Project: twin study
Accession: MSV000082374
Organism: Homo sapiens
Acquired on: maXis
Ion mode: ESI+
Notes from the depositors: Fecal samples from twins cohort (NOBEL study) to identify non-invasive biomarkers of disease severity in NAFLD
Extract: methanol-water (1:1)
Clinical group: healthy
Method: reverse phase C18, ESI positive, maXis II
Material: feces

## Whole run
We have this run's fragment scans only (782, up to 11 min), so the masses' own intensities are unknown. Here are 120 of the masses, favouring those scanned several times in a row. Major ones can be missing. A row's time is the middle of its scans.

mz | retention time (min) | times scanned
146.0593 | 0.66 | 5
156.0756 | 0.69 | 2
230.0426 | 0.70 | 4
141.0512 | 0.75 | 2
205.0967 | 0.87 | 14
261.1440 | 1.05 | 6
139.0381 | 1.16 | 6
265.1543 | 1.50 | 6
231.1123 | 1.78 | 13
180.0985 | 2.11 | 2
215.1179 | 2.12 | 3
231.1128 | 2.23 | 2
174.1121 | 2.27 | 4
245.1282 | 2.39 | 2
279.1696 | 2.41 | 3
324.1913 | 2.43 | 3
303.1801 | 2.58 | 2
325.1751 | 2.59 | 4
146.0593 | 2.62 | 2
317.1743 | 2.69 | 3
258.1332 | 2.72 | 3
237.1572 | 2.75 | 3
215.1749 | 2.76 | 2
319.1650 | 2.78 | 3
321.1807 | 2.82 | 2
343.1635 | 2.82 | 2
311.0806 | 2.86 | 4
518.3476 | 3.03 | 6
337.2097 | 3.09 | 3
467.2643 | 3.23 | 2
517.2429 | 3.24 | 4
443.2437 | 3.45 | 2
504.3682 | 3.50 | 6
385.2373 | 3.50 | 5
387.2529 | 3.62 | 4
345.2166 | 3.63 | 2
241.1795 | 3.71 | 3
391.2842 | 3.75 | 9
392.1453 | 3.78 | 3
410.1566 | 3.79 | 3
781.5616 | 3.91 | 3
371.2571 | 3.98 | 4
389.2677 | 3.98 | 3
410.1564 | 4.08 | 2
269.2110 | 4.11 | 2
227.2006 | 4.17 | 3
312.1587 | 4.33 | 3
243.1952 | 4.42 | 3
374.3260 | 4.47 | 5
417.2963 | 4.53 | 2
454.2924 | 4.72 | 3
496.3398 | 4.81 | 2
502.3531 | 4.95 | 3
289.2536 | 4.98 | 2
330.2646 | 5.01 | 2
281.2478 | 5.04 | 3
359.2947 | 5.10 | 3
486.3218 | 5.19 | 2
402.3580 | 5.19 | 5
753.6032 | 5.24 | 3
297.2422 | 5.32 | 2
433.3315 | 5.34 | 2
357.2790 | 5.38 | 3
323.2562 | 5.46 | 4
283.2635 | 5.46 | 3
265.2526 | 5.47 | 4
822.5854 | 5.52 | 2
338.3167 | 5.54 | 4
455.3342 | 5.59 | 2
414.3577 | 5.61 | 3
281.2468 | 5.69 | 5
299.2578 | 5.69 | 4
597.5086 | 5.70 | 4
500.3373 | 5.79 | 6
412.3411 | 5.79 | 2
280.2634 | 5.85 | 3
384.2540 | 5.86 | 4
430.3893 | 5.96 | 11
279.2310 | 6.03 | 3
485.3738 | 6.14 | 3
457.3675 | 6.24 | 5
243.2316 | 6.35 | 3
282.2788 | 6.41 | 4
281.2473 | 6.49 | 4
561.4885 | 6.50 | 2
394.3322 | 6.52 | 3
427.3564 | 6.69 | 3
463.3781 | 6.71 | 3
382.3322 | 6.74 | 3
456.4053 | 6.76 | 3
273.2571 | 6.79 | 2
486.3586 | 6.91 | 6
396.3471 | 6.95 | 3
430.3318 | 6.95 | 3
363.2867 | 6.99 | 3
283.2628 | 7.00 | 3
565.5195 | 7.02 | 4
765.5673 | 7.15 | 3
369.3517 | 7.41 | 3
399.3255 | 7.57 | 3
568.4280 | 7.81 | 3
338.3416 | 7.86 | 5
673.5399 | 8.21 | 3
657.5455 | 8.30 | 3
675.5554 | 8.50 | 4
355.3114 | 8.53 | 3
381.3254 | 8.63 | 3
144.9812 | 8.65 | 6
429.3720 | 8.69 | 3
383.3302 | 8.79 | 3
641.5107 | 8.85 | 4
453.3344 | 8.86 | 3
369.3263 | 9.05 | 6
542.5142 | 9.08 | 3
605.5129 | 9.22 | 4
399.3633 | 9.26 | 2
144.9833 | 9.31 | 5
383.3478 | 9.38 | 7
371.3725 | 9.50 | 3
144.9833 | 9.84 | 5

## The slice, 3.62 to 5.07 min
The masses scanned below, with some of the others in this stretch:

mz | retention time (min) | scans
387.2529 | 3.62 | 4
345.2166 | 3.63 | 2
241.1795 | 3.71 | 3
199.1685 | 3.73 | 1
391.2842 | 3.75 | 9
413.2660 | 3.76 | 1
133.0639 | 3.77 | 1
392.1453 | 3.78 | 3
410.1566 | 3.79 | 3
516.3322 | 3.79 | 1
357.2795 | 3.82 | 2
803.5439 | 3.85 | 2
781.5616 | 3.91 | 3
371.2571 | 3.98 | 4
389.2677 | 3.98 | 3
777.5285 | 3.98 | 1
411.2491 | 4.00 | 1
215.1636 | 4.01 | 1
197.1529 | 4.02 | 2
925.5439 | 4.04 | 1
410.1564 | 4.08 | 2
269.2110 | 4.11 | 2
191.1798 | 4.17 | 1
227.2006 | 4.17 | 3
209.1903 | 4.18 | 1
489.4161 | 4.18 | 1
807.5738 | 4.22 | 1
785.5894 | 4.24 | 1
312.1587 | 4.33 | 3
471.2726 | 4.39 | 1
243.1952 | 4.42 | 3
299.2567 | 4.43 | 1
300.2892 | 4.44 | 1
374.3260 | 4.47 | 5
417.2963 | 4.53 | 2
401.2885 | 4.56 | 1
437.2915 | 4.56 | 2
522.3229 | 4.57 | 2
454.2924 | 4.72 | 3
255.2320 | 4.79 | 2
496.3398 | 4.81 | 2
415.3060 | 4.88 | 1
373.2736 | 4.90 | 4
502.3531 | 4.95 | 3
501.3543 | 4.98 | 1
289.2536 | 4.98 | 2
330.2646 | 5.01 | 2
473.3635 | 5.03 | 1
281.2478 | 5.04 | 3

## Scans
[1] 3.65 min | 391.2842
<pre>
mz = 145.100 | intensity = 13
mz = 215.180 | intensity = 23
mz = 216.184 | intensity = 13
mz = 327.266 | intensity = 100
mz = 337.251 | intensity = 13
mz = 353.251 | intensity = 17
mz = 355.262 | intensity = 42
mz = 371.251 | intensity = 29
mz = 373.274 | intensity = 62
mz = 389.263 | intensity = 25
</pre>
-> Ion formula C24H39O4+; adduct and structure open. Estimated probability 0.99.
Assigned peaks: 373.274: C24H37O3+; 355.262: C24H35O2+; 337.251: C24H33O+; 327.266: C23H35O+; 145.100: C11H13+

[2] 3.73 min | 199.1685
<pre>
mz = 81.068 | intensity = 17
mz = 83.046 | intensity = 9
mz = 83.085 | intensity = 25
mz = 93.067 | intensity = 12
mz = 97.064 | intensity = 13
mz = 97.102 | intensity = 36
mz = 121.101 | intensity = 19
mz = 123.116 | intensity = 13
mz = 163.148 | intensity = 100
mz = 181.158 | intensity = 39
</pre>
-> Tentative composition C12H23O2+. Possibly formed in the source. Estimated probability 0.55.
Assigned peaks: 181.158: C12H21O+; 163.148: C12H19+; 123.116: C9H15+; 121.101: C9H13+; 97.064: C6H9O+; 83.085: C6H11+

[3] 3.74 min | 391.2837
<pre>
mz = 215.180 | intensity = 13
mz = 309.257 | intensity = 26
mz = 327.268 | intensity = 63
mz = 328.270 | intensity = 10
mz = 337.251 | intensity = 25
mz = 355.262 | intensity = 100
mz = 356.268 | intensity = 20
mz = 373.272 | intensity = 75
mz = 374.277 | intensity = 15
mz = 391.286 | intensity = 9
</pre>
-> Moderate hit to 12-Ketolithocholic acid, CC(CCC(=O)O)C1CCC2C3CCC4CC(O)CCC4(C)C3CC(=O)C12C; C24H38O4 as [M+H]+. The formula is firmer than the structure.
Assigned peaks: 391.286: C24H39O4+ (precursor); 373.272: C24H37O3+; 355.262: C24H35O2+; 337.251: C24H33O+; 327.268: C23H35O+; 309.257: C23H33+

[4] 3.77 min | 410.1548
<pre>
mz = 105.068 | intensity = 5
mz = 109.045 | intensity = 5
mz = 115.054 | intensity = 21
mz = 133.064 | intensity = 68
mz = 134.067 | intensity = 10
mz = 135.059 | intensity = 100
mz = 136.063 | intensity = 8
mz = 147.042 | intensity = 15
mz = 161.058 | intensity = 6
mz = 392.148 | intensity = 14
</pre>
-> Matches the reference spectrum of Ezetimibe. Formula C24H21F2NO3, ion [M+H]+, structure O=C1C(CCC(O)c2ccc(F)cc2)C(c2ccc(O)cc2)N1c1ccc(F)cc1.
Assigned peaks: 161.058: C10H9O2+; 135.059: C9H8F+; 133.064: C9H9O+; 115.054: C9H7+

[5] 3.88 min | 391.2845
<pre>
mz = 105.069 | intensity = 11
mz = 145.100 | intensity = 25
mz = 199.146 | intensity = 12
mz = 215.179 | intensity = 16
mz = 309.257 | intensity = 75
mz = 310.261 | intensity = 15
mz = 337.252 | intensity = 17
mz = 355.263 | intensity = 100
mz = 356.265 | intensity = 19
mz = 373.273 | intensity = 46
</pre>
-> Putatively 12-Ketolithocholic acid (C24H38O4, [M+H]+): C1C(O)CCC2(C)C1CCC1C2CC(=O)C2(C)C(C(C)CCC(=O)O)CCC12. Compound class: Lipids and lipid-like molecules / Steroids and steroid derivatives.
Assigned peaks: 373.273: C24H37O3+; 355.263: C24H35O2+; 337.252: C24H33O+; 309.257: C23H33+; 215.179: C16H23+; 105.069: C8H9+

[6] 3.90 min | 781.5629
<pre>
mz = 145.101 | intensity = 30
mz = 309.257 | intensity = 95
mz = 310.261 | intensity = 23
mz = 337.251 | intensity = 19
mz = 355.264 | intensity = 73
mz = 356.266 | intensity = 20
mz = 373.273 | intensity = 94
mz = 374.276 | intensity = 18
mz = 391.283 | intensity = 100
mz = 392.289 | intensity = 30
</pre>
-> Ion formula C48H77O8+; adduct and structure open. Estimated probability 1.00. Class: Steroids and steroid derivatives.
Assigned peaks: 391.283: C24H39O4+; 373.273: C24H37O3+; 337.251: C24H33O+; 309.257: C23H33+; 145.101: C11H13+

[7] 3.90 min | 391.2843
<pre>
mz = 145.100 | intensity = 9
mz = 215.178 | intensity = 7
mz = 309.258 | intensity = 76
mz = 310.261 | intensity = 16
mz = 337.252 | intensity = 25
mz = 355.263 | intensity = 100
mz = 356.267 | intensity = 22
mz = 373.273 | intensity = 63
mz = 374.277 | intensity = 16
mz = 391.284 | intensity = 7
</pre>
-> Putatively 12-Ketolithocholic acid (C24H38O4, [M+H]+): CC(CCC(=O)O)C1CCC2C3CCC4CC(O)CCC4(C)C3CC(=O)C12C.
Assigned peaks: 391.284: C24H39O4+ (precursor); 373.273: C24H37O3+; 355.263: C24H35O2+; 337.252: C24H33O+; 309.258: C23H33+; 215.178: C16H23+; 145.100: C11H13+

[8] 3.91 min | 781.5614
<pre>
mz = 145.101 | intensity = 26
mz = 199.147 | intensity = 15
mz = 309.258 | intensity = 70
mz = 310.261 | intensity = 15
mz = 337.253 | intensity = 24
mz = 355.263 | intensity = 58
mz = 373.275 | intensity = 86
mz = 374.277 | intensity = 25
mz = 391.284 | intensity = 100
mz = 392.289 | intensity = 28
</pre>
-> Ion formula C48H77O8+; adduct and structure open. Estimated probability 1.00. Class: Steroids and steroid derivatives.
Assigned peaks: 391.284: C24H39O4+; 355.263: C24H35O2+; 337.253: C24H33O+; 309.258: C23H33+; 199.147: C15H19+; 145.101: C11H13+

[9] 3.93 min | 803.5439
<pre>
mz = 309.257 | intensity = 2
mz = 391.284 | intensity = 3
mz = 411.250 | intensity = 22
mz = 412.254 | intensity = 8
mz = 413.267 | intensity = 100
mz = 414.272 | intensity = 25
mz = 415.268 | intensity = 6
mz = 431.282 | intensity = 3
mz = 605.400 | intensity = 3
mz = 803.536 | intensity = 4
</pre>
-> Ion formula C48H76NaO8+; adduct and structure open. Estimated probability 1.00. Class: Steroids and steroid derivatives.
Assigned peaks: 803.536: C48H76NaO8+ (precursor); 415.268: C22H39O7+; 413.267: C26H37O4+

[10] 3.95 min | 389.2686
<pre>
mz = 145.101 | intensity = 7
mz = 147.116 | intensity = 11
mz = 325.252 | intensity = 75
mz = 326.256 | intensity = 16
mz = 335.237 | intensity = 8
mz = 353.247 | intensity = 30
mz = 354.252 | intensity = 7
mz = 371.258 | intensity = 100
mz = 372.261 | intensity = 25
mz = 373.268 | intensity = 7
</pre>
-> Ion formula C24H37O4+; adduct and structure open. Estimated probability 1.00.
Assigned peaks: 371.258: C24H35O3+; 353.247: C24H33O2+; 325.252: C23H33O+; 147.116: C11H15+; 145.101: C11H13+

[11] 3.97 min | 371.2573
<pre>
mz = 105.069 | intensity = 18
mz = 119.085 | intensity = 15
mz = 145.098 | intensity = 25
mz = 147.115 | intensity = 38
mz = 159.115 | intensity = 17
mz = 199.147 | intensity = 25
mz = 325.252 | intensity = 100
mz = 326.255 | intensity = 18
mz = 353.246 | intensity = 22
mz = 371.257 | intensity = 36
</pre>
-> Ion formula C24H35O3+; adduct and structure open. Estimated probability 1.00. Class: Steroids and steroid derivatives.
Structure candidates for C24H34O3 [M+H]+, most likely first: 0.10 CC(CCC(=O)O)C1CCC2C3C=CC4C=CCCC4(C)C3CC(=O)C12C (in silico); 0.04 3-Oxo-5beta-chola-8(14),11-dien-24-oic Acid, CC(CCC(=O)O)C1CCC2=C3CCC4CC(=O)CCC4(C)C3C=CC21C; 0.86 none of these
Assigned peaks: 371.257: C24H35O3+ (precursor); 353.246: C24H33O2+; 325.252: C23H33O+; 199.147: C15H19+; 119.085: C9H11+; 105.069: C8H9+

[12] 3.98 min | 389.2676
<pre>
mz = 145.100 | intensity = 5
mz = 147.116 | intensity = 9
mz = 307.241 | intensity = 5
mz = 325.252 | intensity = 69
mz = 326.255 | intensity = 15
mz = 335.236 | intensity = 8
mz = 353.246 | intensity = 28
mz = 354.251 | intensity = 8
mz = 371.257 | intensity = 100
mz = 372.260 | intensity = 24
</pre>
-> Ion formula C24H37O4+; adduct and structure open. Estimated probability 1.00.
Assigned peaks: 371.257: C24H35O3+; 353.246: C24H33O2+; 335.236: C24H31O+; 325.252: C23H33O+; 307.241: C23H31+; 147.116: C11H15+; 145.100: C11H13+

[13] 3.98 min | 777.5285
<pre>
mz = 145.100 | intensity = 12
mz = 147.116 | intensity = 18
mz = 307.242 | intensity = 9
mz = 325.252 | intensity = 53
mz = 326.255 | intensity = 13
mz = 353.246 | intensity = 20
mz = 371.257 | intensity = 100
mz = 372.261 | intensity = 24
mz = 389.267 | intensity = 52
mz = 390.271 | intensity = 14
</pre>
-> Ion formula C48H73O8+; adduct and structure open. Estimated probability 1.00.
Assigned peaks: 389.267: C24H37O4+; 371.257: C24H35O3+; 353.246: C24H33O2+; 325.252: C23H33O+; 307.242: C23H31+; 147.116: C11H15+; 145.100: C11H13+

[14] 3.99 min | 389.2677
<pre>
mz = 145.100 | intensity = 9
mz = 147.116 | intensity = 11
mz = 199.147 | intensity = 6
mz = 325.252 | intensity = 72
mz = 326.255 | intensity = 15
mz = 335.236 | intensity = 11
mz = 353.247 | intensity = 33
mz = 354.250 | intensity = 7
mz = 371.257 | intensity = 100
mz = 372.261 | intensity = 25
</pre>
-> Ion formula C24H37O4+; adduct and structure open. Estimated probability 1.00.
Assigned peaks: 371.257: C24H35O3+; 353.247: C24H33O2+; 335.236: C24H31O+; 325.252: C23H33O+; 199.147: C15H19+; 147.116: C11H15+; 145.100: C11H13+

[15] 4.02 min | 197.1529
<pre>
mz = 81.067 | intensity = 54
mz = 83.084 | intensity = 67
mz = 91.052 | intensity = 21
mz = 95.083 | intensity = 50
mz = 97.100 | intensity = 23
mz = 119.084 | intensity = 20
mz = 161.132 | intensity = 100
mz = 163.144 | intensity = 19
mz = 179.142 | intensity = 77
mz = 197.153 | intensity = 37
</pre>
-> Ion formula C12H21O2+; adduct and structure open. Estimated probability 1.00.
Assigned peaks: 197.153: C12H21O2+ (precursor); 179.142: C12H19O+; 161.132: C12H17+; 119.084: C9H11+; 83.084: C6H11+

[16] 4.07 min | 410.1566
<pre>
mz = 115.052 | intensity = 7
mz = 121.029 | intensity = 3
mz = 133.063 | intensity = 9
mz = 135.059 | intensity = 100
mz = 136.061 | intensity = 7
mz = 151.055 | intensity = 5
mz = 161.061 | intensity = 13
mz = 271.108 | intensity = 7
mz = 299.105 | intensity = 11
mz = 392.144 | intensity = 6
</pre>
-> Ion formula C24H22F2NO3+; adduct and structure open. Estimated probability 0.99.
Assigned peaks: 392.144: C24H20F2NO2+; 299.105: C21H15O2+; 161.061: C7H10FO3+; 135.059: C9H8F+

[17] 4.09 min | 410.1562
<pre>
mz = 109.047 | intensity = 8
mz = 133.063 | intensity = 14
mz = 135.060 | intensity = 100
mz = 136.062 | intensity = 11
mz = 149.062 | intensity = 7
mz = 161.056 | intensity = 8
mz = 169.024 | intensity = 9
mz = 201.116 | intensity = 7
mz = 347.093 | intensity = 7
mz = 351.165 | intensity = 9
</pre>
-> Ion formula C24H22F2NO3+; adduct and structure open. Estimated probability 0.99. Class: Lactams.
Assigned peaks: 135.060: C9H8F+

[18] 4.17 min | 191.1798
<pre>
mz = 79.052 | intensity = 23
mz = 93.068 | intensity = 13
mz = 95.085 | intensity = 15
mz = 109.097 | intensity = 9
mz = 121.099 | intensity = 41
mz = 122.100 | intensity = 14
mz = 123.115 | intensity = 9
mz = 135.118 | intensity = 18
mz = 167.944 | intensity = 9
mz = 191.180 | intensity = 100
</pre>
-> Precursor loses C4H8 to 135.118. By mass alone: 95.085 C7H11+.

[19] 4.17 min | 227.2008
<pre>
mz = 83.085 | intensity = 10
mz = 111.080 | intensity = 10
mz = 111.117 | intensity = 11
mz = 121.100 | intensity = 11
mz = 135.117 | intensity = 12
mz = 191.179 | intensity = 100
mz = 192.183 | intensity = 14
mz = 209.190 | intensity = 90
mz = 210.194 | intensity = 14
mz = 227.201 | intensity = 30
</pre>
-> Ion formula C14H27O2+; adduct and structure open. Estimated probability 1.00. Class: Lactones.
Assigned peaks: 227.201: C14H27O2+ (precursor); 209.190: C14H25O+; 191.179: C14H23+; 121.100: C9H13+; 111.117: C8H15+; 111.080: C7H11O+; 83.085: C6H11+

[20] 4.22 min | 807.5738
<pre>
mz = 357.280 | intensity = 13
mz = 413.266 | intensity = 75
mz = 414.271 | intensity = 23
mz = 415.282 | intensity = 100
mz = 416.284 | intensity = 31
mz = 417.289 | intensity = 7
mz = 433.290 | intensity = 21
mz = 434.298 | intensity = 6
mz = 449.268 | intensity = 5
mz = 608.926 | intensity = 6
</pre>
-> Ion formula C48H80NaO8+; adduct and structure open. Estimated probability 0.96. Class: Steroids and steroid derivatives.
Assigned peaks: 433.290: C24H42NaO5+

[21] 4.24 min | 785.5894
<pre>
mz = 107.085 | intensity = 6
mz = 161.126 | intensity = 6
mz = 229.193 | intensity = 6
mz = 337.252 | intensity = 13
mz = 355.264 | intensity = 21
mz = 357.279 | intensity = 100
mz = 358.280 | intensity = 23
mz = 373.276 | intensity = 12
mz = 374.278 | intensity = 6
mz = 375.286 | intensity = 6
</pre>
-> Ion formula C48H81O8+; adduct and structure open. Estimated probability 1.00. Class: Steroids and steroid derivatives.
Assigned peaks: 375.286: C24H39O3+; 357.279: C24H37O2+; 337.252: C24H33O+; 229.193: C17H25+; 107.085: C8H11+

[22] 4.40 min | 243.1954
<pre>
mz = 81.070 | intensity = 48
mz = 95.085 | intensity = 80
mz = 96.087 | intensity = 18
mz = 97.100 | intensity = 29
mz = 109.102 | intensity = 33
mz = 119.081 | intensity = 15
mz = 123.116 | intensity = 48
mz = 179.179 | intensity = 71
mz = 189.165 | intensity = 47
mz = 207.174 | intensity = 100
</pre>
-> Ion C14H27O3+, likely [M+H]+ of C14H26O3; structure open. Estimated probability 0.96.
Assigned peaks: 207.174: C14H23O+; 179.179: C13H23+; 123.116: C9H15+; 97.100: C7H13+; 95.085: C7H11+; 81.070: C6H9+

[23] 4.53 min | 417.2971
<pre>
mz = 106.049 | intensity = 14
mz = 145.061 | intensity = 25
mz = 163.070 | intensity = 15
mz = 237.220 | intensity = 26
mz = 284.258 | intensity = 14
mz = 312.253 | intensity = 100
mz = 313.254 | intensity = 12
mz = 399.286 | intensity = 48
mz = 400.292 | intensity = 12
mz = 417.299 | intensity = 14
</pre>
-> Ion C21H41N2O6+, likely [M+H]+ of C21H40N2O6; structure open. Estimated probability 0.95. Class: Carboxylic acids and derivatives.
Structure candidates for C21H40N2O6 [M+H]+, most likely first: 0.20 CCCCCCCCCCCCCC(O)CC(=O)NCC(=O)NC(CO)C(=O)O (in silico); 0.04 CC(C)CCCCCCCCCCC(O)CC(=O)NCC(=O)NC(CO)C(=O)O (in silico); 0.76 none of these
Assigned peaks: 417.299: C21H41N2O6+ (precursor); 399.286: C21H39N2O5+; 312.253: C18H34NO3+; 284.258: C17H34NO2+; 237.220: C16H29O+; 163.070: C5H11N2O4+; 145.061: C5H9N2O3+; 106.049: C3H8NO3+

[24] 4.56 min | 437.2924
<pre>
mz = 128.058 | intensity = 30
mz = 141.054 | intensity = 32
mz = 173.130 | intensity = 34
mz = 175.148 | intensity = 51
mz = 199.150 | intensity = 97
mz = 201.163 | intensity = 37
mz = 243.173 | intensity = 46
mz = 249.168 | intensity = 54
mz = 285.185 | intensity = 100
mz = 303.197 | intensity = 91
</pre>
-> By mass alone: 141.054 C7H9O3+.

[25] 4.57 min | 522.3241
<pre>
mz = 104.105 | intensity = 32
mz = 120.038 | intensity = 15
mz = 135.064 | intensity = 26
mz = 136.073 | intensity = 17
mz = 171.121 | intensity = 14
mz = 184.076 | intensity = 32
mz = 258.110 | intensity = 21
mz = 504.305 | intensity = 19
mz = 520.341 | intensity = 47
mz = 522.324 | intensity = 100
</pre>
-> Unassigned.

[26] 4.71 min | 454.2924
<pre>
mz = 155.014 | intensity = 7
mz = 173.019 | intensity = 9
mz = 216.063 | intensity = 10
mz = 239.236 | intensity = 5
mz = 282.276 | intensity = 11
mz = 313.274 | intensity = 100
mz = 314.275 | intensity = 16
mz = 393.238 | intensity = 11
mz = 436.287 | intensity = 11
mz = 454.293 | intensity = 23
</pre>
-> LPE 16:0, C21H44NO7P, [M+H]+; lysophosphatidylethanolamine by its class-specific fragments.
Assigned peaks: 454.293: C21H45NO7P+ (precursor); 393.238: C19H38O6P+; 239.236: C16H31O+

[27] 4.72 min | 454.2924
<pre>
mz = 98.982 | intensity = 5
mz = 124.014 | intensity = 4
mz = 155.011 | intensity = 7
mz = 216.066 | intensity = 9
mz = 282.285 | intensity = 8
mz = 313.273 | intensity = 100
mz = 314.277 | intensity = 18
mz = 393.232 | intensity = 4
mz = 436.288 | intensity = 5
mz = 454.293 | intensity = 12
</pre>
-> LPE 16:0, C21H44NO7P, [M+H]+; lysophosphatidylethanolamine by its class-specific fragments.
Assigned peaks: 454.293: C21H45NO7P+ (precursor); 313.273: C19H37O3+

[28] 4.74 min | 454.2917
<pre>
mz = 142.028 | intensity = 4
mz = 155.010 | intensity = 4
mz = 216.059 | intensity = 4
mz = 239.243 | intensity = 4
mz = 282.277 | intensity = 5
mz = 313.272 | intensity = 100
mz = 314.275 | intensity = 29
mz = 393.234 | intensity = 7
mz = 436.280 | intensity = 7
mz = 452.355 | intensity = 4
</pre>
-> lysophosphatidylethanolamine; LPE 16:0; C21H44NO7P; [M+H]+.
Assigned peaks: 436.280: C21H43NO6P+; 313.272: C19H37O3+; 282.277: C18H36NO+

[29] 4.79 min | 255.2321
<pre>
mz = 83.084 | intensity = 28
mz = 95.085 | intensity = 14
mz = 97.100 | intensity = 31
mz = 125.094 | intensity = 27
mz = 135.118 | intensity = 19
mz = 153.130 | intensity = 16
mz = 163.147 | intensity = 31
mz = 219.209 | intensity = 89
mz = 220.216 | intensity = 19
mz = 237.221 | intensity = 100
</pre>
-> Ion formula C16H31O2+; adduct and structure open. A better scan would help confirm this. Estimated probability 0.95.
Assigned peaks: 237.221: C16H29O+; 219.209: C16H27+; 97.100: C7H13+; 95.085: C7H11+

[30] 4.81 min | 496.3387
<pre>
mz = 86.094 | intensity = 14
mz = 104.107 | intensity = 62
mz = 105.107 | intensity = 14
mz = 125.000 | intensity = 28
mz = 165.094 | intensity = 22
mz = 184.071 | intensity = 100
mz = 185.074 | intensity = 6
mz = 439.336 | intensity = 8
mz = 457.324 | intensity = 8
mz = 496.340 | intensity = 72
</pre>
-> LPC 16:0, C24H50NO7P, [M+H]+; lysophosphatidylcholine by its class-specific fragments.
Assigned peaks: 496.340: C24H51NO7P+ (precursor); 125.000: C2H6O4P+; 104.107: C5H14NO+

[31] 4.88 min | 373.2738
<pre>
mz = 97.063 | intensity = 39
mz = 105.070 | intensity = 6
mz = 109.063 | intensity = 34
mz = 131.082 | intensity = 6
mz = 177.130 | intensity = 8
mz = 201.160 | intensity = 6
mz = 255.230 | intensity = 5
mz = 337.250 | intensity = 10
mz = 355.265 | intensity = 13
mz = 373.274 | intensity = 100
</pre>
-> Tentative composition C24H37O3+.

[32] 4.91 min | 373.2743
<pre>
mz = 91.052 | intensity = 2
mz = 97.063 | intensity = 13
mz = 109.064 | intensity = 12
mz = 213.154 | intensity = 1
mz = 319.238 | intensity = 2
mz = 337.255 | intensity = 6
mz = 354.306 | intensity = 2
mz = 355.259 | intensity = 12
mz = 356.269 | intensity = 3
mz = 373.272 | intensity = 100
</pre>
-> Ion formula C24H37O3+; adduct and structure open. A better scan would help confirm this.

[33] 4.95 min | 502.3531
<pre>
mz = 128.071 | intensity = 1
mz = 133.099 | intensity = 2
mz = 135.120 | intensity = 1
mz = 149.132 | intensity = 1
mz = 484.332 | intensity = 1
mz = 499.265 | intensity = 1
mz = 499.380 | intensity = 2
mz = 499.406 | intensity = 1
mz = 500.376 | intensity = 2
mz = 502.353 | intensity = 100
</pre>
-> By mass alone: 149.132 C11H17+.

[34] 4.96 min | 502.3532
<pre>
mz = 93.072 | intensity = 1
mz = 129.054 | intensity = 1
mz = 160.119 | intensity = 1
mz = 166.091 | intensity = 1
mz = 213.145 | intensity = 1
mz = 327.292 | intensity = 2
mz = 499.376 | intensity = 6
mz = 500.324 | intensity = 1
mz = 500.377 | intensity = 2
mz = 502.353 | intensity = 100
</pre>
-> By mass alone: 129.054 C6H9O3+.

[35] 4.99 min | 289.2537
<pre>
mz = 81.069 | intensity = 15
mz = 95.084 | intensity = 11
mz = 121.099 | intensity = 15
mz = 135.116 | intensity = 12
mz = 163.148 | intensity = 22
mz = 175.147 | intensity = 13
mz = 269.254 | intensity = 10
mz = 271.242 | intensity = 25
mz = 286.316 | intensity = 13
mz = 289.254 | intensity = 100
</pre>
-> Precursor loses H2O to 271.242. By mass alone: 163.148 C12H19+, 135.116 C10H15+.

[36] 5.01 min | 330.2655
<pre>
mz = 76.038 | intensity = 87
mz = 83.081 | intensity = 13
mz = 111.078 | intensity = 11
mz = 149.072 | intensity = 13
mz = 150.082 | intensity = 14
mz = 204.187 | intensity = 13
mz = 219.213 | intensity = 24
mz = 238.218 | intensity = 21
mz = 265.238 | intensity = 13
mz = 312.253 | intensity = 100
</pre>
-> Precursor loses H2O to 312.253.

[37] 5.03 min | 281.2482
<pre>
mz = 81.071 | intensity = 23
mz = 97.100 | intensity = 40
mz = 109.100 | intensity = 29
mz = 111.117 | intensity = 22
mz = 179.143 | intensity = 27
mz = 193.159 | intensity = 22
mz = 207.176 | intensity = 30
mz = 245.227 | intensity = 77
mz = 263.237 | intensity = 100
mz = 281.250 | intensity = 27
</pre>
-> Tentative composition C18H33O2+. Estimated probability 0.88.
Assigned peaks: 263.237: C18H31O+; 193.159: C13H21O+; 179.143: C12H19O+; 111.117: C8H15+; 109.100: C8H13+; 97.100: C7H13+

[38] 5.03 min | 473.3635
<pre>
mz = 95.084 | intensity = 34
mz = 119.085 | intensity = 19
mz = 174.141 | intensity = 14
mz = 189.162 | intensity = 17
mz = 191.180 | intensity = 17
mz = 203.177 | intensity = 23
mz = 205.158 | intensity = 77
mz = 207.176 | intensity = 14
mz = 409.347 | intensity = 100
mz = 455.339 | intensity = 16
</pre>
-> Ion formula C30H49O4+; adduct and structure open. Estimated probability 0.92.
Structure candidates for C30H48O4 [M+H]+, most likely first: 0.10 Maslinic acid, CC1(C)CCC2(C(=O)O)CCC3(C)C(=CCC4C5(C)CC(O)C(O)C(C)(C)C5CCC43C)C2C1; 0.06 Corosolic acid, CC1CCC2(C(=O)O)CCC3(C)C(=CCC4C5(C)CC(O)C(O)C(C)(C)C5CCC43C)C2C1C; 0.84 none of these
Assigned peaks: 409.347: C29H45O+; 205.158: C14H21O+; 189.162: C14H21+; 119.085: C9H11+; 95.084: C7H11+

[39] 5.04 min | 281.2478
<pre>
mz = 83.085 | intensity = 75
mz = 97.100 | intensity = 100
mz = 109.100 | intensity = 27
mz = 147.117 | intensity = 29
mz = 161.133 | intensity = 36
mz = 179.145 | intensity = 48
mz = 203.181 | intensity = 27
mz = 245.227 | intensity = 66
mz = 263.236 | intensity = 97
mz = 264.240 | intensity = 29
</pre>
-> Tentatively the lipid FA 18:2 (C18H32O2, [M+H]+). Estimated probability 0.53.
Assigned peaks: 263.236: C18H31O+; 245.227: C18H29+; 147.117: C11H15+; 109.100: C8H13+; 97.100: C7H13+; 83.085: C6H11+

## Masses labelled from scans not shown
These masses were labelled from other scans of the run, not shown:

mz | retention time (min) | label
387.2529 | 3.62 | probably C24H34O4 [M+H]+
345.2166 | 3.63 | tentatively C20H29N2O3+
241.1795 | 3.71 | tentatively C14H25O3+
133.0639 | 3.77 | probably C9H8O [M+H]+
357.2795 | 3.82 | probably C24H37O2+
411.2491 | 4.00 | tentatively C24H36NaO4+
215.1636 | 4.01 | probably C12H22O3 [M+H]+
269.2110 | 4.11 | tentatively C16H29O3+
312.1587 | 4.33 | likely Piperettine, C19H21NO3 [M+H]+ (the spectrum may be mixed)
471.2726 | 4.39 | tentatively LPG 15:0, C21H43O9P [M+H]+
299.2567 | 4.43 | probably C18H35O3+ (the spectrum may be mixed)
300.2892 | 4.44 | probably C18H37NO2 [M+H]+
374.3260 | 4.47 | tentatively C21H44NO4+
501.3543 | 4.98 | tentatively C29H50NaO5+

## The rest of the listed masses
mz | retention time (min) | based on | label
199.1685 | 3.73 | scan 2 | tentatively C12H23O2+
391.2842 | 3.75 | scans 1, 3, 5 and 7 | putatively 12-Ketolithocholic acid, C24H38O4 [M+H]+
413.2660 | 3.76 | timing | probably [M+Na]+ of the molecule that gives 391.2842 (putatively 12-Ketolithocholic acid)
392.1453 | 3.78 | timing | probably [M+H-H2O]+ of the molecule that gives 410.1566 (putatively Ezetimibe)
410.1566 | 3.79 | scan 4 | putatively Ezetimibe, C24H21F2NO3 [M+H]+
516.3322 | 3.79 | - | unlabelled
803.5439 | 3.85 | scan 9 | C48H76NaO8+
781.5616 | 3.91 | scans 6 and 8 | C48H77O8+
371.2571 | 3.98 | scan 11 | C24H35O3+
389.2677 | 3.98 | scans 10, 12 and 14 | C24H37O4+
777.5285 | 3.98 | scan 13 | C48H73O8+
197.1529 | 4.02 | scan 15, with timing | probably [M+H-H2O]+ of the molecule that gives 215.1636 (C12H22O3)
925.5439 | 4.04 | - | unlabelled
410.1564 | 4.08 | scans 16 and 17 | C24H22F2NO3+
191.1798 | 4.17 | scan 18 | unlabelled
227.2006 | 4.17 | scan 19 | C14H27O2+
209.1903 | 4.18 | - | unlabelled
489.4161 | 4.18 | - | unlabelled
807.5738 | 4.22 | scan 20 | C48H80NaO8+
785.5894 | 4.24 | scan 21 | C48H81O8+
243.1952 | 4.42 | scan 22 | probably C14H26O3 [M+H]+
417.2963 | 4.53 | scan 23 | probably C21H40N2O6 [M+H]+
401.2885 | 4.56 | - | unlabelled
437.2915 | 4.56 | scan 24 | unlabelled
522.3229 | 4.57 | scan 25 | unlabelled
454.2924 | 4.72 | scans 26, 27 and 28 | LPE 16:0, C21H44NO7P [M+H]+
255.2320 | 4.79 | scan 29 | probably C16H31O2+
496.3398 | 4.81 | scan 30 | LPC 16:0, C24H50NO7P [M+H]+
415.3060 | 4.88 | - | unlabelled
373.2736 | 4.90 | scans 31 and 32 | tentatively C24H37O3+
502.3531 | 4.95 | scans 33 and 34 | unlabelled
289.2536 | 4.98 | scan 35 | unlabelled
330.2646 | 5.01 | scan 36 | unlabelled
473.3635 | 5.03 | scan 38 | C30H49O4+
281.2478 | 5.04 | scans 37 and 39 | tentatively FA 18:2, C18H32O2 [M+H]+

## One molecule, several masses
- At 3.75 min, 2 masses probably come from one molecule, putatively 12-Ketolithocholic acid (C24H38O4): 391.2842 [M+H]+ and 413.2660 [M+Na]+.
- At 3.79 min, 2 masses probably come from one molecule, putatively Ezetimibe (C24H21F2NO3): 410.1566 [M+H]+ and 392.1453 [M+H-H2O]+.
- At 4.01 min, 2 masses probably come from one molecule, C12H22O3: 215.1636 [M+H]+ and 197.1529 [M+H-H2O]+.